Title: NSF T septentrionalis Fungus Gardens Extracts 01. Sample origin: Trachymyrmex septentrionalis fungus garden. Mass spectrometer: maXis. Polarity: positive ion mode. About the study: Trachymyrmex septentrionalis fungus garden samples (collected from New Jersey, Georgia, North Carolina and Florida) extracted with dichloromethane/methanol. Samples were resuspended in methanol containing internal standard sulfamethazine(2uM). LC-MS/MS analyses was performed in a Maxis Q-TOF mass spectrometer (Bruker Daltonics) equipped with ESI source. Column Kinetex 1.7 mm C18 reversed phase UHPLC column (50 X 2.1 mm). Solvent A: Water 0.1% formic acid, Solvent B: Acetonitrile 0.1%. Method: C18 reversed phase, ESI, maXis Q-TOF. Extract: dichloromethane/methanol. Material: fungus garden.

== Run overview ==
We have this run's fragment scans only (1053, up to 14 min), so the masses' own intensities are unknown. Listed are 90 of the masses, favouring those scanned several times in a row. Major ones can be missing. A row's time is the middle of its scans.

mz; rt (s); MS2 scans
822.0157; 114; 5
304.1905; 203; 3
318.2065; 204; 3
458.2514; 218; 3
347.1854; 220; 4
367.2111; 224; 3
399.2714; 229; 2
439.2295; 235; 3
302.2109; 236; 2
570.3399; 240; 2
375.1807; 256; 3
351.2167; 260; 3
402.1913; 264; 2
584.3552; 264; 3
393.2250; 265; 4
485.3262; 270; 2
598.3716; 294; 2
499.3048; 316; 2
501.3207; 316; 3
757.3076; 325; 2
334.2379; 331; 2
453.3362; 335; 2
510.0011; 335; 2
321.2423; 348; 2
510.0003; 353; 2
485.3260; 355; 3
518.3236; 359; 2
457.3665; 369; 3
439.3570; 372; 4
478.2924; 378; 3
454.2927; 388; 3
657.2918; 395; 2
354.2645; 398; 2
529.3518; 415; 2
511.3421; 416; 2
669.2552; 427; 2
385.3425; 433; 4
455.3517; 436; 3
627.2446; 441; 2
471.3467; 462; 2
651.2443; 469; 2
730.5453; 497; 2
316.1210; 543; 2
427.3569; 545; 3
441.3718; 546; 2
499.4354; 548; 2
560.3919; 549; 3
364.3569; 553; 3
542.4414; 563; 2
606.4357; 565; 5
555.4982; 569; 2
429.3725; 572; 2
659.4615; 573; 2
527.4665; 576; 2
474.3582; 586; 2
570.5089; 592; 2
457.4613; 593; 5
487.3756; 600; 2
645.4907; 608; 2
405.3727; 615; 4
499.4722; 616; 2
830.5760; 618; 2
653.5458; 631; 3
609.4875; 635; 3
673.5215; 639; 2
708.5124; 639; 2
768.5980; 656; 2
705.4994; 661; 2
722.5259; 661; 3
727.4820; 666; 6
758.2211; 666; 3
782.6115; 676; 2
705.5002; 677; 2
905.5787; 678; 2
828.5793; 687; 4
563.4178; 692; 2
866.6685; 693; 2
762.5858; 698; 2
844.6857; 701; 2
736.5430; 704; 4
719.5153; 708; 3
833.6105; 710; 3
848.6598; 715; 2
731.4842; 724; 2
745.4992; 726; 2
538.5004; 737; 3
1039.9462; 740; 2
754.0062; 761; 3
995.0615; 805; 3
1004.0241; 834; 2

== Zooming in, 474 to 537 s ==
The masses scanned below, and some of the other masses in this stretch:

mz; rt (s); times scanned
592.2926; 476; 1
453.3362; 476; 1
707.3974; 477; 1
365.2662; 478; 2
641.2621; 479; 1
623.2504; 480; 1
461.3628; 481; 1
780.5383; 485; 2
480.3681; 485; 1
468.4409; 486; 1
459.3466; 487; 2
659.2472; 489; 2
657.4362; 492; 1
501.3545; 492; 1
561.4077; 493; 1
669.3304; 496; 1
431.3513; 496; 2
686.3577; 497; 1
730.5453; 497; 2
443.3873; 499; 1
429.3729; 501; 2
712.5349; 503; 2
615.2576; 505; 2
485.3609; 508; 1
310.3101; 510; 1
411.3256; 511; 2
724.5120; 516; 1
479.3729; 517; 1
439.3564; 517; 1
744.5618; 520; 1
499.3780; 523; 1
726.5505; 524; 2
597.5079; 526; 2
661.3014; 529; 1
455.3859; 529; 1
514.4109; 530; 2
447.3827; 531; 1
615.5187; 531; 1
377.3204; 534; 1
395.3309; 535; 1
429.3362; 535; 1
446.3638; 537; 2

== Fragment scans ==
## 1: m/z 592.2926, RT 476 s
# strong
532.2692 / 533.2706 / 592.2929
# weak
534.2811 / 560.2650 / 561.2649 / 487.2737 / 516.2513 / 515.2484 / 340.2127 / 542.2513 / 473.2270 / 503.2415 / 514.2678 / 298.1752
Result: Tentative composition C35H38N5O4+.
Assigned peaks: 592.2929 C35H38N5O4+ precursor; 560.2650 C34H34N5O3+ (CH4O lost); 532.2692 C33H34N5O2+ (C2H4O2 lost); 487.2737 C34H35N2O+ (CH3N3O3 lost); 340.2127 C19H26N5O+

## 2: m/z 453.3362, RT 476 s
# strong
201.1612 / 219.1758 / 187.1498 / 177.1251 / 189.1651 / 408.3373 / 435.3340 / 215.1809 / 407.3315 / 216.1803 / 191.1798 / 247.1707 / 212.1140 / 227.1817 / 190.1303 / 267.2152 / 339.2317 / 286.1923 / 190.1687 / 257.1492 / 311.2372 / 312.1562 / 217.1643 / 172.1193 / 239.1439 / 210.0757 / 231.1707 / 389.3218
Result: Tentative composition C30H45O3+. Much of the strong signal is not assigned to this ion.

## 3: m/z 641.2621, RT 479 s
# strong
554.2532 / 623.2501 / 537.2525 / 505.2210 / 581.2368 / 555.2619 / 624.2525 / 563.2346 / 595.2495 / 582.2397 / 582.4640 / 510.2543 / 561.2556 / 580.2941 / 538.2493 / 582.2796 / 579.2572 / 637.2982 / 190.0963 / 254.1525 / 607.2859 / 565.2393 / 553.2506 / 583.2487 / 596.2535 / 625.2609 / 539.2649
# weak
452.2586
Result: Losses from the precursor: H2O to 623.2501, C3H2O3 to 555.2619.

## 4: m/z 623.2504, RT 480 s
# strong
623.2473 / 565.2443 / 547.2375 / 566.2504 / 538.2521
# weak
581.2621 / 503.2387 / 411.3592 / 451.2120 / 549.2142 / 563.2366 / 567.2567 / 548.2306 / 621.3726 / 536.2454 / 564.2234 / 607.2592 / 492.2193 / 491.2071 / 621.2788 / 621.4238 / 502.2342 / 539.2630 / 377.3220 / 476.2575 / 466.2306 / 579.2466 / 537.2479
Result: Tentative composition C35H35N4O7+. A better scan would help confirm this.

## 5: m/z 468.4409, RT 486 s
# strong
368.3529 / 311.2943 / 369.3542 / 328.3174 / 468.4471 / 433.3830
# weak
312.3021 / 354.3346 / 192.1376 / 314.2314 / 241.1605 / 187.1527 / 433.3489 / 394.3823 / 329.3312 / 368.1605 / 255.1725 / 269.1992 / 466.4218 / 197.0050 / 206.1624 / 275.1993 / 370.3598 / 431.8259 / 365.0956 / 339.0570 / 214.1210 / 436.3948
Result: The ion is C29H58NO3+. A better scan would help confirm this.
Assigned peaks: 368.3529 C23H46NO2+ (C6H12O lost); 354.3346 C22H44NO2+ (C7H14O lost); 311.2943 C20H39O2+ (C9H19NO lost); 192.1376 C12H18NO+

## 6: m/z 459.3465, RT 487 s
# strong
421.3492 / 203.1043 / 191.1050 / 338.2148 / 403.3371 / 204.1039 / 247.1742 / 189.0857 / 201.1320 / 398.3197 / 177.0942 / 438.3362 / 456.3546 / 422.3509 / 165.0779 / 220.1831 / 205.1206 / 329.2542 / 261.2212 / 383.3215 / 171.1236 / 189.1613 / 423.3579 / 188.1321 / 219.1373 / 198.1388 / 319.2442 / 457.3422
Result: Tentative composition C29H47O4+.

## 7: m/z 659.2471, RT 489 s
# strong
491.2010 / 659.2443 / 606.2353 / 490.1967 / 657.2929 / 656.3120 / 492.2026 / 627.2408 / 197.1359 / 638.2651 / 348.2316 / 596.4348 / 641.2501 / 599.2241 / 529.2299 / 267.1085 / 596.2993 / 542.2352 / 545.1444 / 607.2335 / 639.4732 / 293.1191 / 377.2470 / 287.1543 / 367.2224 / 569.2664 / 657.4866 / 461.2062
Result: Tentative composition C35H40NaO11+. A better scan would help confirm this.

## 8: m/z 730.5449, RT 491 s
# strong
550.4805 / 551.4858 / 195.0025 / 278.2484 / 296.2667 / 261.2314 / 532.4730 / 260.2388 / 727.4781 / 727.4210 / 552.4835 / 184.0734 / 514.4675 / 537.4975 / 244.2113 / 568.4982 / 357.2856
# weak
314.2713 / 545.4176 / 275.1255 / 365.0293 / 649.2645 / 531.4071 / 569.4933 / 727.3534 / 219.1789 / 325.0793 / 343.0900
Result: The ion is C40H76NO10+. A better scan would help confirm this.

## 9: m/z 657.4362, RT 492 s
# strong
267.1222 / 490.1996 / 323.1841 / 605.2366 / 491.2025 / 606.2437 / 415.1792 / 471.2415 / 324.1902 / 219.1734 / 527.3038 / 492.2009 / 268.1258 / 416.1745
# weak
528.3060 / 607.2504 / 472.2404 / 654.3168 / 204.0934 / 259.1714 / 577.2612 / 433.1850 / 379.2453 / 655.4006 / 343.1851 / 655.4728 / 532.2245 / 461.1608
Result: [M+H]+ of C39H60O8; best candidate, uncertain: CC(C)(C)c1cc(CCC(=O)OCC(CO)(CO)COC(=O)CCc2cc(C(C)(C)C)c(O)c(C(C)(C)C)c2)cc(C(C)(C)C)c1O.

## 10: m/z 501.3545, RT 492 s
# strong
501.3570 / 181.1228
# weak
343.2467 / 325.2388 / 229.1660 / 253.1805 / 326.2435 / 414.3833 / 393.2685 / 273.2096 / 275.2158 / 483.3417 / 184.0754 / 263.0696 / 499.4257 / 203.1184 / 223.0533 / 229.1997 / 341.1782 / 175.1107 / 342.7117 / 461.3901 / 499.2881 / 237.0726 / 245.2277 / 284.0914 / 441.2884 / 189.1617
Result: Candidate ion formulas, none certain: C26H49N2O7+, score 0.10.

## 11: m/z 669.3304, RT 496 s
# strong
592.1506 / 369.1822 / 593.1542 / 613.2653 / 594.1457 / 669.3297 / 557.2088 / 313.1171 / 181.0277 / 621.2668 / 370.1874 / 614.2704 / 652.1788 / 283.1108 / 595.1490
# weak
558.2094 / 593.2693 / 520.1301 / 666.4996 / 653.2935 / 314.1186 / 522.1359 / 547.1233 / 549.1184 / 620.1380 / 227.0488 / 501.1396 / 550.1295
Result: Tentative composition C34H55O9P2+. Another ion of the same compound would help confirm this. Much of the strong signal is not assigned to this ion.

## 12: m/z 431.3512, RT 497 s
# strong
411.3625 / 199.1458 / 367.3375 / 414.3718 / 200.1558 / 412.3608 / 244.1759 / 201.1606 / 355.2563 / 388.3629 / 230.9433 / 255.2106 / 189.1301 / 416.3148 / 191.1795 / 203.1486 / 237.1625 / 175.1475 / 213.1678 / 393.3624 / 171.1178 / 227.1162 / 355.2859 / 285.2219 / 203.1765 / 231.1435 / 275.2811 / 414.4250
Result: Tentative composition C28H47O3+. Much of the strong signal is not assigned to this ion.

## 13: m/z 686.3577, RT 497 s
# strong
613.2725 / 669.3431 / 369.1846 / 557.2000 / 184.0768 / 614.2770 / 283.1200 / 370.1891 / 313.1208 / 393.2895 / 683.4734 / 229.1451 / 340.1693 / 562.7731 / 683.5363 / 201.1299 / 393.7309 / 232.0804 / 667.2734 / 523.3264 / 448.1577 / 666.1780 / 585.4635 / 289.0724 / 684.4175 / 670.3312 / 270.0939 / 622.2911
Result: Tentative composition C34H58NO9P2+. A better scan would help confirm this.

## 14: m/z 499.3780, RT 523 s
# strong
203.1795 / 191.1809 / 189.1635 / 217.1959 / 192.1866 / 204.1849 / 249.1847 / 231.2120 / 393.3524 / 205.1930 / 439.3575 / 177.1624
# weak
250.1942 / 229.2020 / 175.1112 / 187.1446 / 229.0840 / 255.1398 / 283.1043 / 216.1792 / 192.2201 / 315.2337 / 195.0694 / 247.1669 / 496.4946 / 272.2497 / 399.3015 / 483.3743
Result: The ion is C32H51O4+. Likely class: Prenol lipids.
Assigned peaks: 439.3575 C30H47O2+ (C2H4O2 lost); 393.3524 C29H45+ (C3H6O4 lost); 249.1847 C16H25O2+; 217.1959 C16H25+; 203.1795 C15H23+; 189.1635 C14H21+; 175.1112 C12H15O+

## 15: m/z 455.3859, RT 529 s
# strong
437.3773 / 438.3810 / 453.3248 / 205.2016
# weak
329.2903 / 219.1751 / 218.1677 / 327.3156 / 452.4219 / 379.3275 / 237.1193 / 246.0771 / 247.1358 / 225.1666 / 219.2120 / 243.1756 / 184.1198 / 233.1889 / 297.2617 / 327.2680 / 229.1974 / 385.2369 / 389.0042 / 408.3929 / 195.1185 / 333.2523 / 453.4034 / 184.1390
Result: Tentative composition C31H51O2+. A better scan would help confirm this.
Assigned peaks: 437.3773 C31H49O+ (H2O lost); 327.2680 C23H35O+ (C8H16O lost); 233.1889 C16H25O+; 219.1751 C15H23O+

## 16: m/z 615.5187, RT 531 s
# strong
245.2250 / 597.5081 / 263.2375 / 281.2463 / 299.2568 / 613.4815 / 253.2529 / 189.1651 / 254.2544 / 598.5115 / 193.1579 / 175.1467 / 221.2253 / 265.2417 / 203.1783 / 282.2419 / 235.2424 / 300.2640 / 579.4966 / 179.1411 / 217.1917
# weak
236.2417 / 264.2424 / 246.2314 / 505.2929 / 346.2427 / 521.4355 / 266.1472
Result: C36H71O7+; most likely C36H70O7 as [M+H]+. No structure assigned.
Assigned peaks: 597.5081 C36H69O6+ (H2O lost); 579.4966 C36H67O5+ (2 H2O lost); 299.2568 C18H35O3+; 281.2463 C18H33O2+; 263.2375 C18H31O+; 253.2529 C17H33O+; 245.2250 C18H29+; 235.2424 C17H31+; 221.2253 C16H29+; 203.1783 C15H23+; 193.1579 C13H21O+

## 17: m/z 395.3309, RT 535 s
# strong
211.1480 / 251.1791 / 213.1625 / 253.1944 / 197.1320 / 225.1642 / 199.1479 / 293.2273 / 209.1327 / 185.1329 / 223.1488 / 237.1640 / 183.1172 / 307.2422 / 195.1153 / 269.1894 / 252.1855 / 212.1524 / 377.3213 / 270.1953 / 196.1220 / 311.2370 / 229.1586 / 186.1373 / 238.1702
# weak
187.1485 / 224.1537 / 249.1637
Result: The ion is C28H43O+.
Ranked candidates for C28H42O [M+H]+: CC(C)C(C)C=CC(C)C1CC=C2C3=C(CCC21C)C1(C)CCC(O)CC1=CC3 (0.11); not listed (0.89)
Assigned peaks: 377.3213 C28H41+ (H2O lost); 311.2370 C22H31O+ (C6H12 lost); 307.2422 C23H31+ (C5H12O lost); 293.2273 C22H29+ (C6H14O lost); 269.1894 C19H25O+ (C9H18 lost); 253.1944 C19H25+ (C9H18O lost); 251.1791 C19H23+ (C9H20O lost); 237.1640 C18H21+ (C10H22O lost); 229.1586 C16H21O+ (C12H22 lost); 225.1642 C17H21+ (C11H22O lost); 223.1488 C17H19+ (C11H24O lost); 211.1480 C16H19+ (C12H24O lost); 209.1327 C16H17+ (C12H26O lost); 199.1479 C15H19+ (C13H24O lost); 197.1320 C15H17+ (C13H26O lost); 187.1485 C14H19+; 185.1329 C14H17+; 183.1172 C14H15+

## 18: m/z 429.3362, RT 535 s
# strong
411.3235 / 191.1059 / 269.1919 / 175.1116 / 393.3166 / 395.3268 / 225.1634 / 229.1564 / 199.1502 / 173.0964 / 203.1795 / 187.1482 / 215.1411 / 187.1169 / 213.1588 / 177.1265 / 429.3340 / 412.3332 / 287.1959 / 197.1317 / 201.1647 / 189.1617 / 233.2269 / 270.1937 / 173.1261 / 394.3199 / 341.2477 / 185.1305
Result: The ion is C28H45O3+.
Assigned peaks: 429.3340 C28H45O3+ precursor; 412.3332 C28H44O2+•; 411.3235 C28H43O2+ (H2O lost); 393.3166 C28H41O+ (2 H2O lost); 341.2477 C23H33O2+ (C5H12O lost); 233.2269 C17H29+ (C11H16O3 lost); 225.1634 C17H21+; 203.1795 C15H23+; 197.1317 C15H17+; 191.1059 C12H15O2+; 187.1482 C14H19+; 177.1265 C12H17O+; 175.1116 C12H15O+; 173.0964 C12H13O+

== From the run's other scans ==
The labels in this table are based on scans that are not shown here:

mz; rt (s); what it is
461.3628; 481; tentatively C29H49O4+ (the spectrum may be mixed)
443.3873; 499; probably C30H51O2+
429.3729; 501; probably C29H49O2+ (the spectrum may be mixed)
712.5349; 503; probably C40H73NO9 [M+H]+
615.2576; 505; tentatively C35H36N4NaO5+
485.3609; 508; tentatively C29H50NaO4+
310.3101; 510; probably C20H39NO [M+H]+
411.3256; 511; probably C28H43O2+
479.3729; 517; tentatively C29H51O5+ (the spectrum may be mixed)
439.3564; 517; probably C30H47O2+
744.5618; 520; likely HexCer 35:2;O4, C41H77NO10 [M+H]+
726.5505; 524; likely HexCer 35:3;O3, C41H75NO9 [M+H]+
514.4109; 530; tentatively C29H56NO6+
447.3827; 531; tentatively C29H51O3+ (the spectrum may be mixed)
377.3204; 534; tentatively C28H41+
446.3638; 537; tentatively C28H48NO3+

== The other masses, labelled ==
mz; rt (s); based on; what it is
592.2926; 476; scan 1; tentatively C35H38N5O4+
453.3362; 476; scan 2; tentatively C30H45O3+ (the spectrum may be mixed)
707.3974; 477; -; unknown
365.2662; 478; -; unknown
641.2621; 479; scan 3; unknown
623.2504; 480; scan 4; tentatively C35H35N4O7+
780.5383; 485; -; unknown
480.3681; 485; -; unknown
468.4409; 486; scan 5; probably C29H58NO3+
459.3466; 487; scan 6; tentatively C29H47O4+
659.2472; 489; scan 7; tentatively C35H40NaO11+
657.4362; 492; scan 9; tentatively CC(C)(C)c1cc(CCC(=O)OCC(CO)(CO)COC(=O)CCc2cc(C(C)(C)C)c(O)c(C(C)(C)C)c2)cc(C(C)(C)C)c1O, C39H60O8 [M+H]+, usually a lab contaminant
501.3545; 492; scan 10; unknown
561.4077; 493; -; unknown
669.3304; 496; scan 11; tentatively C34H55O9P2+ (the spectrum may be mixed)
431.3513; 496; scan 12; tentatively C28H47O3+ (the spectrum may be mixed)
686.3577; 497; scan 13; tentatively C34H58NO9P2+
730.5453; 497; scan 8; probably C40H76NO10+
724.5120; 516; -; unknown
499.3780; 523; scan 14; C32H51O4+
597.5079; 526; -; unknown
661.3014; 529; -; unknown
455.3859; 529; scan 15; tentatively C31H51O2+
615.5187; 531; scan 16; probably C36H70O7 [M+H]+
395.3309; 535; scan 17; C28H43O+
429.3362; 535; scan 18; C28H45O3+